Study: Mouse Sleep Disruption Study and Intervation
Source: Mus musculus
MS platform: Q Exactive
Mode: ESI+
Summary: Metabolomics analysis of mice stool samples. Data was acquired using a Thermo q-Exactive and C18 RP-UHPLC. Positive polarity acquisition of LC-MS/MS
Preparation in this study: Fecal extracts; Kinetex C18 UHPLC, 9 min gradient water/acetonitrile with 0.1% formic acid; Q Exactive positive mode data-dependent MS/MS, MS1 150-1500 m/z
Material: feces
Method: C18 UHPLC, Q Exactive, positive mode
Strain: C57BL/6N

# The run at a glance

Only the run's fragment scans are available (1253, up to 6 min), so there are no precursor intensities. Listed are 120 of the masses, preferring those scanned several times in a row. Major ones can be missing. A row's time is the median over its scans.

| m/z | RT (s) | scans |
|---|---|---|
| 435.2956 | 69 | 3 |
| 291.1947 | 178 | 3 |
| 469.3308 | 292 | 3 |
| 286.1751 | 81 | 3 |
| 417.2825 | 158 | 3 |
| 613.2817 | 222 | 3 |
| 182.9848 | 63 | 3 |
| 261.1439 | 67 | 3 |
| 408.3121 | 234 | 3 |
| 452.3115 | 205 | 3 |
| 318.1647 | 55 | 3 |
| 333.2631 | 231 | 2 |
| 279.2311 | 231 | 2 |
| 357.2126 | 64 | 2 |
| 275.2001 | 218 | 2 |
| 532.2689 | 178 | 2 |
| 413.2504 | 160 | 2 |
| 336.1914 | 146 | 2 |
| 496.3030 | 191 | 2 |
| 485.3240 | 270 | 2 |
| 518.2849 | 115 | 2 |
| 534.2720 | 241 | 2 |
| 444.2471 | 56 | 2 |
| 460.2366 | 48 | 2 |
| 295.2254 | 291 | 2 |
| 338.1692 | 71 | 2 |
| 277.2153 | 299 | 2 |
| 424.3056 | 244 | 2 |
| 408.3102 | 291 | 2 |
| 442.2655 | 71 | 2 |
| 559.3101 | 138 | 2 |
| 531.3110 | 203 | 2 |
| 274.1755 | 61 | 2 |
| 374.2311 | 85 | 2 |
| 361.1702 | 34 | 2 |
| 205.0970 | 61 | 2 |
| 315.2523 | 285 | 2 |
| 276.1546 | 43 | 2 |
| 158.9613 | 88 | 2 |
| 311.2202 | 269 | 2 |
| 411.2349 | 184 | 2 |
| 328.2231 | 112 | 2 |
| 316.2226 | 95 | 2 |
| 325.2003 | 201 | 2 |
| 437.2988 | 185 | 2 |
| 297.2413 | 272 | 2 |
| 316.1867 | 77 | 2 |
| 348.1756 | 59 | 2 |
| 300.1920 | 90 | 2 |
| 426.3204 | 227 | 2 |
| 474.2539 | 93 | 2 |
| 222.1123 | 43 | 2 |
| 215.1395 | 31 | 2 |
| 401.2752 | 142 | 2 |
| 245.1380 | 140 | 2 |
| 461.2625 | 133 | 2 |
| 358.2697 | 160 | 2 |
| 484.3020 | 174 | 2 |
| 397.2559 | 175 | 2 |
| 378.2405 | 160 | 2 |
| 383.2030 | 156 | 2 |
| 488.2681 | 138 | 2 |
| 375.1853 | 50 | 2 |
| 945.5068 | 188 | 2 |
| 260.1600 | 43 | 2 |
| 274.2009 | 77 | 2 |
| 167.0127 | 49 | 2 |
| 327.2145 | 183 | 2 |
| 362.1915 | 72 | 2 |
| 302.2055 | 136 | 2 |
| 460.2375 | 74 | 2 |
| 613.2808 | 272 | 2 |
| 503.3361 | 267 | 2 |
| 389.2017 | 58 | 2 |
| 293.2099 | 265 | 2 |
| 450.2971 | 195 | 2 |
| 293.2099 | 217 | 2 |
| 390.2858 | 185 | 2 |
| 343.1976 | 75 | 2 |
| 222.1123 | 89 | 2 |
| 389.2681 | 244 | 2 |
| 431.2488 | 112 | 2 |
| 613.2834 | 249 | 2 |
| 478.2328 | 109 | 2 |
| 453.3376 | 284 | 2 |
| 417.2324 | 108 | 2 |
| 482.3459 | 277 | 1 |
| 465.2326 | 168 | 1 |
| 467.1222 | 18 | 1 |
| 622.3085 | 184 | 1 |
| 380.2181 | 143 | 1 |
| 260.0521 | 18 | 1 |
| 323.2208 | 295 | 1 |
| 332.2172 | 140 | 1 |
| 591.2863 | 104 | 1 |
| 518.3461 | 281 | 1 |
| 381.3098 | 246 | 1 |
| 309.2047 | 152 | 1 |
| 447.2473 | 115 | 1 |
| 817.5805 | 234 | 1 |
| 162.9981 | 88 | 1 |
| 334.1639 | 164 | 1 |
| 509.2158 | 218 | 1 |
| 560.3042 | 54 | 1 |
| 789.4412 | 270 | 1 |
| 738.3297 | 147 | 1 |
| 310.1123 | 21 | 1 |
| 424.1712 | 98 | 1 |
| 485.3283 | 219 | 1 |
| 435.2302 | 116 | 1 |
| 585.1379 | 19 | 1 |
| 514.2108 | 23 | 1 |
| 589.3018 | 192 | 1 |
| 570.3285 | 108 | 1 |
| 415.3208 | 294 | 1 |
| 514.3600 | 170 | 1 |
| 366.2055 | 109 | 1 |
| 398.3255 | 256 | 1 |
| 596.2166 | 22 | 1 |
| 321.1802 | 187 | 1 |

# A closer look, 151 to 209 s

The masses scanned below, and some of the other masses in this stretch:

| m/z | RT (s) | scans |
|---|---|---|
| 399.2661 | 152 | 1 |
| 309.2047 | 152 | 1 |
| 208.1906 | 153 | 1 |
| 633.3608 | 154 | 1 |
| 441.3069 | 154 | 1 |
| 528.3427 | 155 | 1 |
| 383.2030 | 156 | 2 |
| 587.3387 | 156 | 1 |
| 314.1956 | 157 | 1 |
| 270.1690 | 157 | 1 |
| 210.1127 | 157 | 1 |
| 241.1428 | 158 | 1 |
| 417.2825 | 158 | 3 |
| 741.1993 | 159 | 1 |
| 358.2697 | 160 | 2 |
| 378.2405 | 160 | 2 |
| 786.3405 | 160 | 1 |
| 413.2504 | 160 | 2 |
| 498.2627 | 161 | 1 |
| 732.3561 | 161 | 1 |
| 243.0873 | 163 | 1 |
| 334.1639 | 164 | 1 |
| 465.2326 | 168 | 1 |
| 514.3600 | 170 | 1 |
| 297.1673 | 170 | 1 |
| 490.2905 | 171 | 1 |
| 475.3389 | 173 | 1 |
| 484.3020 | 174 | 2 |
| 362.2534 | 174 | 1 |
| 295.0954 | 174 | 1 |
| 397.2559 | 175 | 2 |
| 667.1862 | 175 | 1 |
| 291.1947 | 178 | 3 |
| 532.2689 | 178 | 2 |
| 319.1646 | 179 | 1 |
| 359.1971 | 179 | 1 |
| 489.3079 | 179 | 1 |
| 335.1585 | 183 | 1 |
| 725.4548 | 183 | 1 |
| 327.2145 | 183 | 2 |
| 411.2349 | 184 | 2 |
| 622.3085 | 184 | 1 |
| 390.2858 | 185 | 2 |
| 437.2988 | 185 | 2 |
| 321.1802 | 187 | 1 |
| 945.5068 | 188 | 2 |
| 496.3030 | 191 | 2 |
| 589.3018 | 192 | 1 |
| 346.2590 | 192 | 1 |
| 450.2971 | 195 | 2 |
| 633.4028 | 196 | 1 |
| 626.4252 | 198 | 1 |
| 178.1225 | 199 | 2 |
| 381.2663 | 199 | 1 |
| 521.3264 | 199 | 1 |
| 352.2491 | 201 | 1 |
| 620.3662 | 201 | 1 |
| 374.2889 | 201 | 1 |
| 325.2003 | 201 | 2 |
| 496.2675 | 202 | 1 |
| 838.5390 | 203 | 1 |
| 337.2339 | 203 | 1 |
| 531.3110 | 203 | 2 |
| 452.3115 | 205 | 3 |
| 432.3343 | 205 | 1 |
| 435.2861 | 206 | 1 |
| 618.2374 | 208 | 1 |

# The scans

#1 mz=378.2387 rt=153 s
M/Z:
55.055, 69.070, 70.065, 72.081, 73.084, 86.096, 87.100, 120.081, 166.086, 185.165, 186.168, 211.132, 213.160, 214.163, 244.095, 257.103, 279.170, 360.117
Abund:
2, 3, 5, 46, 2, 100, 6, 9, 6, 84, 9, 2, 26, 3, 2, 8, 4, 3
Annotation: Likely formula C20H31N3O4 ([M+H]+, ion C20H32N3O4+). Confidence 0.99. Class: Polypeptides.
Structure candidates for C20H31N3O4 [M+H]+, most likely first: Ile-Val-Phe, CCC(C)C(N)C(=O)NC(C(=O)NC(Cc1ccccc1)C(=O)O)C(C)C 0.44; Leu-Val-Phe, CC(C)CC(N)C(=O)NC(C(=O)NC(Cc1ccccc1)C(=O)O)C(C)C 0.04; Val-Ile-Phe, CCC(C)C(NC(=O)C(N)C(C)C)C(=O)NC(Cc1ccccc1)C(=O)O 0.03; not listed 0.49
Fragment ions: 70.065: C4H8N+; 72.081: C4H10N+; 86.096: C5H12N+; 120.081: C8H10N+; 166.086: C9H12NO2+; 185.165: C10H21N2O+; 213.160: C11H21N2O2+

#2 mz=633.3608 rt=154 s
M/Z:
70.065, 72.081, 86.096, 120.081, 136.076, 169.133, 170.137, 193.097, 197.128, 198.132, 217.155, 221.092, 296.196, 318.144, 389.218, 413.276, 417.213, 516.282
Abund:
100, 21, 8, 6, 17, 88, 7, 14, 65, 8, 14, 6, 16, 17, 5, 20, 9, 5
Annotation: Likely formula C31H48N6O8 ([M+H]+, ion C31H49N6O8+). Confidence 0.95. Class: Polypeptides.
Structure candidates for C31H48N6O8 [M+H]+, most likely first: CC(C)C(NC(=O)C(NC(=O)C(NC(=O)C1CCCN1C(=O)C(Cc1ccc(O)cc1)NC(=O)CN)C(C)C)C(C)C)C(=O)O (in silico) 0.22; not listed 0.78
Fragment ions: 70.065: C4H8N+; 72.081: C4H10N+; 86.096: C5H12N+; 120.081: C8H10N+; 136.076: C8H10NO+; 169.133: C9H17N2O+; 193.097: C10H13N2O2+; 197.128: C10H17N2O2+; 217.155: C10H21N2O3+; 221.092: C11H13N2O3+; 296.196: C15H26N3O3+; 318.144: C16H20N3O4+; 413.276: C20H37N4O5+; 417.213: C21H29N4O5+; 516.282: C26H38N5O6+

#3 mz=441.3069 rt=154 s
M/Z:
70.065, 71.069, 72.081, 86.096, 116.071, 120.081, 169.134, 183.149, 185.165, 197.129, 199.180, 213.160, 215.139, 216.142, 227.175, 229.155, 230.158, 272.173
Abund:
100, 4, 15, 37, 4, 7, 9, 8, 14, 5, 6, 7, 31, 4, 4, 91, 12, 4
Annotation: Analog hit: diprotin A | CCC(C)C(N)C(=O)N1CCCC1C(=O)NC(C(=O)O)C(C)CC | [M+H]+ | delta +99.0684 | +C5H9NO. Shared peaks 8, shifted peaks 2. So [M+H]+ of C22H40N4O5. Likely change: a valine-size residue added. Treat the relationship as a lead only.
Fragment ions: 70.065: C4H8N+; 72.081: C4H10N+; 86.096: C5H12N+; 116.071: C5H10NO2+; 169.134: C9H17N2O+; 183.149: C10H19N2O+; 185.165: C10H21N2O+; 197.129: C10H17N2O2+; 215.139: C10H19N2O3+; 229.155: C11H21N2O3+

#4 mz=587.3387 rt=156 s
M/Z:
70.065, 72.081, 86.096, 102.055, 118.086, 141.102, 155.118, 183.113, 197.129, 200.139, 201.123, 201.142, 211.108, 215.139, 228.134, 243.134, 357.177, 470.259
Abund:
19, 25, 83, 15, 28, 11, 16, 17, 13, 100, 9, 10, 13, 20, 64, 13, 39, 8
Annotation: Likely formula C26H46N6O9 ([M+H]+, ion C26H47N6O9+). Confidence 0.93. Class: Carboxylic acids and derivatives.
Fragment ions: 70.065: C4H8N+; 72.081: C4H10N+; 86.096: C5H12N+; 102.055: C4H8NO2+; 118.086: C5H12NO2+; 141.102: C7H13N2O+; 155.118: C8H15N2O+; 183.113: C9H15N2O2+; 197.129: C10H17N2O2+; 200.139: C9H18N3O2+; 201.123: C9H17N2O3+; 211.108: C10H15N2O3+; 215.139: C10H19N2O3+; 228.134: C10H18N3O3+; 357.177: C15H25N4O6+; 470.259: C21H36N5O7+

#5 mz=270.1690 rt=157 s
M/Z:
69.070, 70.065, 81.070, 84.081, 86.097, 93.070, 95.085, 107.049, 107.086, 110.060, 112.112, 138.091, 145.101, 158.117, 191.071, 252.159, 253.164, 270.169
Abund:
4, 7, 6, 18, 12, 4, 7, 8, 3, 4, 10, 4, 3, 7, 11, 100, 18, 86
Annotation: Composition C14H24NO4+; not identified further. Confidence 0.99.
Fragment ions: 70.065: C4H8N+; 81.070: C6H9+; 84.081: C5H10N+; 86.097: C5H12N+; 95.085: C7H11+; 107.049: C7H7O+; 112.112: C7H14N+; 158.117: C8H16NO2+; 252.159: C14H22NO3+; 270.169: C14H24NO4+ (precursor)

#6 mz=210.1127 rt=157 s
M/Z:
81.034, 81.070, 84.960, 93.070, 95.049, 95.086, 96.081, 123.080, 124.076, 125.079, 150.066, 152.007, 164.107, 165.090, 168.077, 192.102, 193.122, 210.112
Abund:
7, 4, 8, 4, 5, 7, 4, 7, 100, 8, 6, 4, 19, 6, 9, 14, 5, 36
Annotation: Composition C11H16NO3+; not identified further. Confidence 1.00.
Fragment ions: 81.034: C5H5O+; 93.070: C7H9+; 95.049: C6H7O+; 95.086: C7H11+; 96.081: C6H10N+; 123.080: C8H11O+; 124.076: C7H10NO+; 164.107: C10H14NO+; 165.090: C10H13O2+; 192.102: C11H14NO2+; 210.112: C11H16NO3+ (precursor)

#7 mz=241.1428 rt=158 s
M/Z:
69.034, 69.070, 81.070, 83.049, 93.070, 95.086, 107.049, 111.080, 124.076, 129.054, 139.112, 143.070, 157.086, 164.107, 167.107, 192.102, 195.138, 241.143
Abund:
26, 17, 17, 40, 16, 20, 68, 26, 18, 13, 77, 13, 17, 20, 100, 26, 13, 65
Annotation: Likely formula C13H20O4 ([M+H]+, ion C13H21O4+). Confidence 0.80.
Fragment ions: 69.034: C4H5O+; 69.070: C5H9+; 81.070: C6H9+; 83.049: C5H7O+; 93.070: C7H9+; 95.086: C7H11+; 107.049: C7H7O+; 111.080: C7H11O+; 129.054: C6H9O3+; 139.112: C9H15O+; 143.070: C7H11O3+; 157.086: C8H13O3+; 167.107: C10H15O2+; 195.138: C12H19O2+; 241.143: C13H21O4+ (precursor)

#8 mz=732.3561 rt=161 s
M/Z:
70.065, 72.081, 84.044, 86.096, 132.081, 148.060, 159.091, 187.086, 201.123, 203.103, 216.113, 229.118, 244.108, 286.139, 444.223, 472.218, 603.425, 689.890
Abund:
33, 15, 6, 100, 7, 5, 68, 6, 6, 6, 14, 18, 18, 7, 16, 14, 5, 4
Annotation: Small ions: 159.091 C10H11N2+, 132.081 C9H10N+, 86.096 C5H12N+, 84.044 C4H6NO+, 72.081 C4H10N+, 70.065 C4H8N+. Formula: undetermined. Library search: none.

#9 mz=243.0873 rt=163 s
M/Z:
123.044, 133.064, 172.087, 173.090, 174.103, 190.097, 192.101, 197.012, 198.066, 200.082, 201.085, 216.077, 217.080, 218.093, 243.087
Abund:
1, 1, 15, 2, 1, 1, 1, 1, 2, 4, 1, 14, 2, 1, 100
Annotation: Putatively lumichrome (C12H10N4O2, [M+H]+): Cc1cc2nc3[nH]c(=O)[nH]c(=O)c3nc2cc1C. Belongs to Organoheterocyclic compounds / Pteridines and derivatives.
Fragment ions: 172.087: C10H10N3+; 198.066: C11H8N3O+; 200.082: C11H10N3O+; 216.077: C11H10N3O2+; 243.087: C12H11N4O2+ (precursor)

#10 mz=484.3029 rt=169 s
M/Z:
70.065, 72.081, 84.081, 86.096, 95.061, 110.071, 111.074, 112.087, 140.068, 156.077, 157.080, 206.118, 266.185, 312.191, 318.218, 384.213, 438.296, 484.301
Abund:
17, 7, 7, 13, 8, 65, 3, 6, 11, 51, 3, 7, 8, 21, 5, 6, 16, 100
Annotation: Tentative composition C24H42N3O7+. Confidence 0.54.
Fragment ions: 70.065: C4H8N+; 72.081: C4H10N+; 84.081: C5H10N+; 86.096: C5H12N+; 95.061: C5H7N2+; 110.071: C5H8N3+; 112.087: C5H10N3+; 156.077: C6H10N3O2+; 206.118: C12H16NO2+; 266.185: C14H24N3O2+; 312.191: C15H26N3O4+; 318.218: C18H28N3O2+; 384.213: C18H30N3O6+; 438.296: C23H40N3O5+; 484.301: C24H42N3O7+ (precursor)

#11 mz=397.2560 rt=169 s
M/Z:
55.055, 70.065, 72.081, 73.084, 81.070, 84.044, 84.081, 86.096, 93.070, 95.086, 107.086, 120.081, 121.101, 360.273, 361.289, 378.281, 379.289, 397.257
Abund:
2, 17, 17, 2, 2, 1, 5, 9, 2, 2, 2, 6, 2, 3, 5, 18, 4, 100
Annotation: Small ions: 121.101 C9H13+, 120.081 C8H10N+, 107.086 C8H11+, 95.086 C7H11+, 93.070 C7H9+, 86.096 C5H12N+, 84.081 C5H10N+, 84.044 C4H6NO+, 81.070 C6H9+, 72.081 C4H10N+, 70.065 C4H8N+, 55.055 C4H7+. Formula: undetermined. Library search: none.

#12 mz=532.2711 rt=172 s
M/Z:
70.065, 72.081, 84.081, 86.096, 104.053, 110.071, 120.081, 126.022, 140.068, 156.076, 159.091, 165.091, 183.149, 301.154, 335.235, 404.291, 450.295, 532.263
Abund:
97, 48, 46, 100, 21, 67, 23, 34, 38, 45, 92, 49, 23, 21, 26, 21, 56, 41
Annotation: Small ions: 159.091 C10H11N2+, 156.076 C6H10N3O2+, 120.081 C8H10N+, 86.096 C5H12N+, 84.081 C5H10N+, 72.081 C4H10N+, 70.065 C4H8N+. Formula: undetermined. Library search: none.

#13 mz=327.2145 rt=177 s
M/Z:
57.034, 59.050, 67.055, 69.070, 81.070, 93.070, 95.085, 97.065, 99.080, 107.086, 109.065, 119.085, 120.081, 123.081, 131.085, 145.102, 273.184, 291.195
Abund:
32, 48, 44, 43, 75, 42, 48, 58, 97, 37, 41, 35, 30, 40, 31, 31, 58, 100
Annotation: Neutral losses: 2 H2O to 291.195, 3 H2O to 273.184. Small ions: 145.102 C11H13+, 131.085 C10H11+, 123.081 C8H11O+, 120.081 C8H10N+, 119.085 C9H11+, 107.086 C8H11+, 95.085 C7H11+, 93.070 C7H9+, 81.070 C6H9+, 69.070 C5H9+, 67.055 C5H7+, 59.050 C3H7O+, 57.034 C3H5O+. Formula: undetermined. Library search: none.

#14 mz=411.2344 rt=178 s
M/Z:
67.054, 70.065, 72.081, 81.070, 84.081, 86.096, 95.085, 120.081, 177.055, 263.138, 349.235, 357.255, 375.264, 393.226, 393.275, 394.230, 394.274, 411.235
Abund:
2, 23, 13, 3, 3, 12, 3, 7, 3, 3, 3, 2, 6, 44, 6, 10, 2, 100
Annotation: Neutral losses: H2O to 393.226. Small ions: 120.081 C8H10N+, 95.085 C7H11+, 86.096 C5H12N+, 84.081 C5H10N+, 81.070 C6H9+, 72.081 C4H10N+, 70.065 C4H8N+, 67.054 C5H7+. Formula: undetermined. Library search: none.

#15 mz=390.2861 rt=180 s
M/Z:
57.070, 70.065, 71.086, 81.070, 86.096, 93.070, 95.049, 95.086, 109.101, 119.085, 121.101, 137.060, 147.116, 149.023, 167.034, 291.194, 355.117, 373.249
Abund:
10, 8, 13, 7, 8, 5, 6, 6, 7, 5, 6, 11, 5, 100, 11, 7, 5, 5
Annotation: Tentative composition C20H40NO6+. This scan alone may not settle the call. Confidence 0.67.
Fragment ions: 57.070: C4H9+; 71.086: C5H11+; 81.070: C6H9+; 93.070: C7H9+; 95.049: C6H7O+; 95.086: C7H11+; 109.101: C8H13+; 119.085: C9H11+; 121.101: C9H13+; 137.060: C8H9O2+; 147.116: C11H15+; 149.023: C8H5O3+; 167.034: C8H7O4+; 291.194: C18H27O3+

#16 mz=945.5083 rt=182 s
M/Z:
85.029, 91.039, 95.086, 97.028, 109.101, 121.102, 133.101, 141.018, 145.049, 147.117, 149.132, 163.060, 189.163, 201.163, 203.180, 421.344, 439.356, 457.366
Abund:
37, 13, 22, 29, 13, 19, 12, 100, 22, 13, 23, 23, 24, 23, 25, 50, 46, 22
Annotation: Likely formula C47H76O19 ([M+H]+, ion C47H77O19+). Confidence 0.98.
Structure candidates for C47H76O19 [M+H]+, most likely first: Kudzusaponin SA2, CC1(C)CC2C3=CCC4C5(C)CCC(OC6OC(C(=O)O)C(O)C(O)C6OC6OC(CO)C(O)C(O)C6O)C(C)(CO)C5CCC4(C)C3(C)CCC2(C)C(OC2OCC(O)C(O)C2O)C1O 0.15; not listed 0.85
Fragment ions: 85.029: C4H5O2+; 91.039: C3H7O3+; 95.086: C7H11+; 97.028: C5H5O2+; 109.101: C8H13+; 121.102: C9H13+; 133.101: C10H13+; 141.018: C6H5O4+; 145.049: C6H9O4+; 147.117: C11H15+; 149.132: C11H17+; 163.060: C6H11O5+; 189.163: C14H21+; 201.163: C15H21+; 203.180: C15H23+; 421.344: C30H45O+; 439.356: C30H47O2+; 457.366: C30H49O3+

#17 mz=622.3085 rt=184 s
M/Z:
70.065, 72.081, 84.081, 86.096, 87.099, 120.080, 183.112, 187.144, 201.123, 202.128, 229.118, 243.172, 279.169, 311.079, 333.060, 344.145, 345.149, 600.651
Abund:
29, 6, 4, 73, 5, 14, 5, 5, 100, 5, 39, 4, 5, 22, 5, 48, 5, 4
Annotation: Likely formula C29H43N5O10 ([M+H]+, ion C29H44N5O10+). Confidence 0.72.
Fragment ions: 70.065: C4H8N+; 72.081: C4H10N+; 86.096: C5H12N+; 120.080: C8H10N+; 183.112: C9H15N2O2+; 187.144: C9H19N2O2+; 201.123: C9H17N2O3+; 229.118: C10H17N2O4+; 279.169: C15H23N2O3+; 344.145: C14H22N3O7+

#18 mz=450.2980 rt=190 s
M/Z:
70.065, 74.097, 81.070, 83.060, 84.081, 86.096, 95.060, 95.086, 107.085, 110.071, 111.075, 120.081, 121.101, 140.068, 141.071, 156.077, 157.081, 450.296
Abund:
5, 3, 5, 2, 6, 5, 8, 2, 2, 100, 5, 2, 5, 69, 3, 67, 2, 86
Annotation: Tentative composition C24H40N3O5+. This scan alone may not settle the call. Confidence 0.81.
Fragment ions: 70.065: C4H8N+; 81.070: C6H9+; 84.081: C5H10N+; 86.096: C5H12N+; 95.060: C5H7N2+; 110.071: C5H8N3+; 121.101: C9H13+; 156.077: C6H10N3O2+; 450.296: C24H40N3O5+ (precursor)

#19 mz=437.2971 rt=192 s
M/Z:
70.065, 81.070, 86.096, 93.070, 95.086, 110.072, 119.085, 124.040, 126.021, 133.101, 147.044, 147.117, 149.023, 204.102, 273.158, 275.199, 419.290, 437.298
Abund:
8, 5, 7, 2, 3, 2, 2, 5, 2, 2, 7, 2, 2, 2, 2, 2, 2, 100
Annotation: Tentative composition C24H41N2O5+. This scan alone may not settle the call. Confidence 0.65.
Fragment ions: 70.065: C4H8N+; 81.070: C6H9+; 86.096: C5H12N+; 93.070: C7H9+; 95.086: C7H11+; 119.085: C9H11+; 124.040: C6H6NO2+; 133.101: C10H13+; 147.044: C9H7O2+; 147.117: C11H15+; 149.023: C8H5O3+; 204.102: C12H14NO2+; 275.199: C18H27O2+; 419.290: C24H39N2O4+; 437.298: C24H41N2O5+ (precursor)

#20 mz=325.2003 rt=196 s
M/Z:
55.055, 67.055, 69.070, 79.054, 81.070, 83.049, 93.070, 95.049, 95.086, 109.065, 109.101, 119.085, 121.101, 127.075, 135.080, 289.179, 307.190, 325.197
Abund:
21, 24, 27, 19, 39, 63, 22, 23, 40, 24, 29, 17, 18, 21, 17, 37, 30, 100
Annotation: Neutral losses: H2O to 307.190, 2 H2O to 289.179. Small ions: 121.101 C9H13+, 119.085 C9H11+, 109.101 C8H13+, 95.086 C7H11+, 93.070 C7H9+, 83.049 C5H7O+, 81.070 C6H9+, 79.054 C6H7+, 69.070 C5H9+, 67.055 C5H7+, 55.055 C4H7+. Formula: undetermined. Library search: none.

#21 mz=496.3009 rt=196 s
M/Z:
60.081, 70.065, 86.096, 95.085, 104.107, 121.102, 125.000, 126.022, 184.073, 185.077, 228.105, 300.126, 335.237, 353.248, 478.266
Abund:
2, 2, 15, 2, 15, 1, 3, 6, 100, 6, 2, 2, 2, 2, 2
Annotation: Probably PC 15:0, C23H46NO8P, as [M+H]+. Confidence 0.76.
Fragment ions: 86.096: C5H12N+; 104.107: C5H14NO+; 184.073: C5H15NO4P+

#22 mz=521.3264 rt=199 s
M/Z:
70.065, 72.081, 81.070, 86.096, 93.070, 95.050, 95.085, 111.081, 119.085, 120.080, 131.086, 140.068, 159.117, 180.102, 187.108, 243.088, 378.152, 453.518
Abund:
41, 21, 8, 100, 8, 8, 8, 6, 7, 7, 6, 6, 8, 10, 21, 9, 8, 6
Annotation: Small ions: 159.117 C12H15+, 131.086 C10H11+, 120.080 C8H10N+, 119.085 C9H11+, 111.081 C7H11O+, 95.085 C7H11+, 95.050 C6H7O+, 93.070 C7H9+, 86.096 C5H12N+, 81.070 C6H9+, 72.081 C4H10N+, 70.065 C4H8N+. Formula: undetermined. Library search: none.

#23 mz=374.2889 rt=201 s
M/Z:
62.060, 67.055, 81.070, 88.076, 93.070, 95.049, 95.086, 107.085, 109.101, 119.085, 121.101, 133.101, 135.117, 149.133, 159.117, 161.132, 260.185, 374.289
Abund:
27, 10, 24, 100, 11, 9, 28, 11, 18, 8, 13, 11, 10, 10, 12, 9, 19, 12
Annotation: Likely formula C20H39NO5 ([M+H]+, ion C20H40NO5+). This scan alone may not settle the call. Confidence 0.76.
Fragment ions: 62.060: C2H8NO+; 67.055: C5H7+; 81.070: C6H9+; 88.076: C4H10NO+; 93.070: C7H9+; 95.049: C6H7O+; 95.086: C7H11+; 107.085: C8H11+; 109.101: C8H13+; 119.085: C9H11+; 121.101: C9H13+; 133.101: C10H13+; 135.117: C10H15+; 149.133: C11H17+; 159.117: C12H15+; 161.132: C12H17+; 260.185: C13H26NO4+; 374.289: C20H40NO5+ (precursor)

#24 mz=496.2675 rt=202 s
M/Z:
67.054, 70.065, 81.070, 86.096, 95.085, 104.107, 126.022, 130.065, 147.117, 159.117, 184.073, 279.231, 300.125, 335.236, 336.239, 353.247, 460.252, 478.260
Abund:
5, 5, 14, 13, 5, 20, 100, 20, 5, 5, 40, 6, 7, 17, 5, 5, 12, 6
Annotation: Tentative formulas, best first: C22H43NO9P+, score 0.70; C21H42N3O8S+, score 0.08. Top candidate: [M+H]+ of C22H42NO9P. Under C22H43NO9P+: assigned product ions: 335.236 C17H36O4P+, 279.231 C18H31O2+, 184.073 C5H15NO4P+, 159.117 C12H15+, 147.117 C11H15+, 130.065 C9H8N+, 104.107 C5H14NO+, 95.085 C7H11+, 86.096 C5H12N+, 81.070 C6H9+, 70.065 C4H8N+, 67.054 C5H7+. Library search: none.

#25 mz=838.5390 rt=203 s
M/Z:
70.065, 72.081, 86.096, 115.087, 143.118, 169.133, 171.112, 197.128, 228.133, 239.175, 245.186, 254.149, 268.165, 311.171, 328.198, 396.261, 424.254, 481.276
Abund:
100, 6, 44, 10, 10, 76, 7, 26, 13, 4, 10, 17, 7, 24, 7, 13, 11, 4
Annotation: Small ions: 115.087 C5H11N2O+, 86.096 C5H12N+, 72.081 C4H10N+, 70.065 C4H8N+. Formula: undetermined. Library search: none.

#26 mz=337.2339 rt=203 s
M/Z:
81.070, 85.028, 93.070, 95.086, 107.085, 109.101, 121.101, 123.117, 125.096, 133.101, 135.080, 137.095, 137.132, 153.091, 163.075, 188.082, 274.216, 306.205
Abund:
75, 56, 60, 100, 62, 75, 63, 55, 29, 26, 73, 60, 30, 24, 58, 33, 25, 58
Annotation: Small ions: 137.132 C10H17+, 133.101 C10H13+, 123.117 C9H15+, 121.101 C9H13+, 109.101 C8H13+, 107.085 C8H11+, 95.086 C7H11+, 93.070 C7H9+, 85.028 C4H5O2+, 81.070 C6H9+. Formula: undetermined. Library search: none.

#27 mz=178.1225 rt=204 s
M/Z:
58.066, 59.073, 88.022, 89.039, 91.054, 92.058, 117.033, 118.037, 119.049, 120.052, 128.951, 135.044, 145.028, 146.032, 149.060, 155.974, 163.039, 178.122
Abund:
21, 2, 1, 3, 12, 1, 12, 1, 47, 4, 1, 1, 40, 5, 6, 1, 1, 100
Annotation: Likely formula C11H16NO ([M]+, ion C11H16NO+). Confidence 0.83.
Structure candidates for C11H16NO [M]+, most likely first: (3-formylphenyl)methyl-trimethylazanium, C[N+](C)(C)Cc1cccc(C=O)c1 0.22; trimethyl(phenacyl)azanium, C[N+](C)(C)CC(=O)c1ccccc1 0.17; (2-formylphenyl)methyl-trimethylazanium, C[N+](C)(C)Cc1ccccc1C=O 0.10; (4-formylphenyl)methyl-trimethylazanium, C[N+](C)(C)Cc1ccc(C=O)cc1 0.04; not listed 0.47
Fragment ions: 58.066: C3H8N+; 89.039: C7H5+; 91.054: C7H7+; 119.049: C8H7O+; 178.122: C11H16NO+ (precursor)

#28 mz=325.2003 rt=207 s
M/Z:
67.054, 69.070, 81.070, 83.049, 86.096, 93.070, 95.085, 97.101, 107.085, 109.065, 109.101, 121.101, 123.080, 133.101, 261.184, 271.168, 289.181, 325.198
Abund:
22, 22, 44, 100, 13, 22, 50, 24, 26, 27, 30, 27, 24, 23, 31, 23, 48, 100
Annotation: Neutral losses: 3 H2O to 271.168, CH2O2 + H2O to 261.184. Small ions: 133.101 C10H13+, 121.101 C9H13+, 109.101 C8H13+, 107.085 C8H11+, 97.101 C7H13+, 95.085 C7H11+, 93.070 C7H9+, 86.096 C5H12N+, 81.070 C6H9+, 69.070 C5H9+, 67.054 C5H7+. Formula: undetermined. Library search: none.

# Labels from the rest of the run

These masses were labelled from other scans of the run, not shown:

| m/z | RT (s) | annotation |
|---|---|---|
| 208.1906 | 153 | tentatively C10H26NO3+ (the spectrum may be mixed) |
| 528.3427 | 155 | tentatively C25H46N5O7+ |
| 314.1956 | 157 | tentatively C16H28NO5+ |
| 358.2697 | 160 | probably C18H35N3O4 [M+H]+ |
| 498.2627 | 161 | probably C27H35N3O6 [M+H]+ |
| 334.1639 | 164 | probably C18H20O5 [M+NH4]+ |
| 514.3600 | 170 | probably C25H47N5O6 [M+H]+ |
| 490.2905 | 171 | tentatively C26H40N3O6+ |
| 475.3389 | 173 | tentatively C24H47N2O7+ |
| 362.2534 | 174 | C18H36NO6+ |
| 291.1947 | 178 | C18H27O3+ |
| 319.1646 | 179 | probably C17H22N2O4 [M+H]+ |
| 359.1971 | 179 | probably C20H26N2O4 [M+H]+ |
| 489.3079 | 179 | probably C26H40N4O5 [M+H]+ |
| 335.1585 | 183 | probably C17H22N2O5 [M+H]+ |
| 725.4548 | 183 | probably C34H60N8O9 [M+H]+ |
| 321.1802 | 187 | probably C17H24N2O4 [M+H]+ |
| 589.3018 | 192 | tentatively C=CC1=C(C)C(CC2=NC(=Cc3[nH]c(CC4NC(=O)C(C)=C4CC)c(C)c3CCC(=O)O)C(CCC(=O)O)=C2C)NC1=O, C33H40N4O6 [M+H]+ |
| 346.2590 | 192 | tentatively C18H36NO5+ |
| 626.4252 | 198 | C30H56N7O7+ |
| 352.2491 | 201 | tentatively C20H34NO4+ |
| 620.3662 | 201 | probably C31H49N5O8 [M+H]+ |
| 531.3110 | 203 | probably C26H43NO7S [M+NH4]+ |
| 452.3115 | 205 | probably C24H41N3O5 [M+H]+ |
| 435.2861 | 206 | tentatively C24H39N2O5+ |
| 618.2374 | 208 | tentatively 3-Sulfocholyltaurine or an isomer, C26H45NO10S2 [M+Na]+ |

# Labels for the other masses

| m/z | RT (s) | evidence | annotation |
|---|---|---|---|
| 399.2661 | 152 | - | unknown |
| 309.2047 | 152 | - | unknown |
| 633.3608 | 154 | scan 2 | probably C31H48N6O8 [M+H]+ |
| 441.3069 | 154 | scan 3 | probably C22H40N4O5 [M+H]+ |
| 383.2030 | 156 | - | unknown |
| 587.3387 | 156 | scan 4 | probably C26H46N6O9 [M+H]+ |
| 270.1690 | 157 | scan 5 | C14H24NO4+ |
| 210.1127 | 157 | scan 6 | C11H16NO3+ |
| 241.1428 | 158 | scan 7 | probably C13H20O4 [M+H]+ |
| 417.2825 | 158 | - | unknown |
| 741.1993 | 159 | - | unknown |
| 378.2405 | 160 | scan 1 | probably C20H31N3O4 [M+H]+ |
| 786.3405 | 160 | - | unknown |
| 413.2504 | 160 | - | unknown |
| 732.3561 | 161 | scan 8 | unknown |
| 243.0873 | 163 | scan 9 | putatively lumichrome, C12H10N4O2 [M+H]+ |
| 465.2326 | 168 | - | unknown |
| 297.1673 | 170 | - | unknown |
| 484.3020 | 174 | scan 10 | tentatively C24H42N3O7+ |
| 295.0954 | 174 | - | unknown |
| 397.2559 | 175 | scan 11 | unknown |
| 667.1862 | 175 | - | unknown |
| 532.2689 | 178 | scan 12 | unknown |
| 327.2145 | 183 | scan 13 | unknown |
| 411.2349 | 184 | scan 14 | unknown |
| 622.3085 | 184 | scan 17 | probably C29H43N5O10 [M+H]+ |
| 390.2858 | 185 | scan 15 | tentatively C20H40NO6+ |
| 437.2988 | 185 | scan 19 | tentatively C24H41N2O5+ |
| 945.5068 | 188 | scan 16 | probably C47H76O19 [M+H]+ |
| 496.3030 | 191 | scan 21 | likely PC 15:0, C23H46NO8P [M+H]+ |
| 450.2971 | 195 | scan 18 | tentatively C24H40N3O5+ |
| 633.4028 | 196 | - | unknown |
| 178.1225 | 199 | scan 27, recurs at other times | probably C11H16NO [M]+ (perhaps background, or a peak's tail) |
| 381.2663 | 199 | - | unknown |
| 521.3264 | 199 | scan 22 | unknown |
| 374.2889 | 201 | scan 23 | probably C20H39NO5 [M+H]+ |
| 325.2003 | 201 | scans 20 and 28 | unknown |
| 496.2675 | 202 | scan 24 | unknown |
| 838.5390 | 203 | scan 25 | unknown |
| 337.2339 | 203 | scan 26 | unknown |
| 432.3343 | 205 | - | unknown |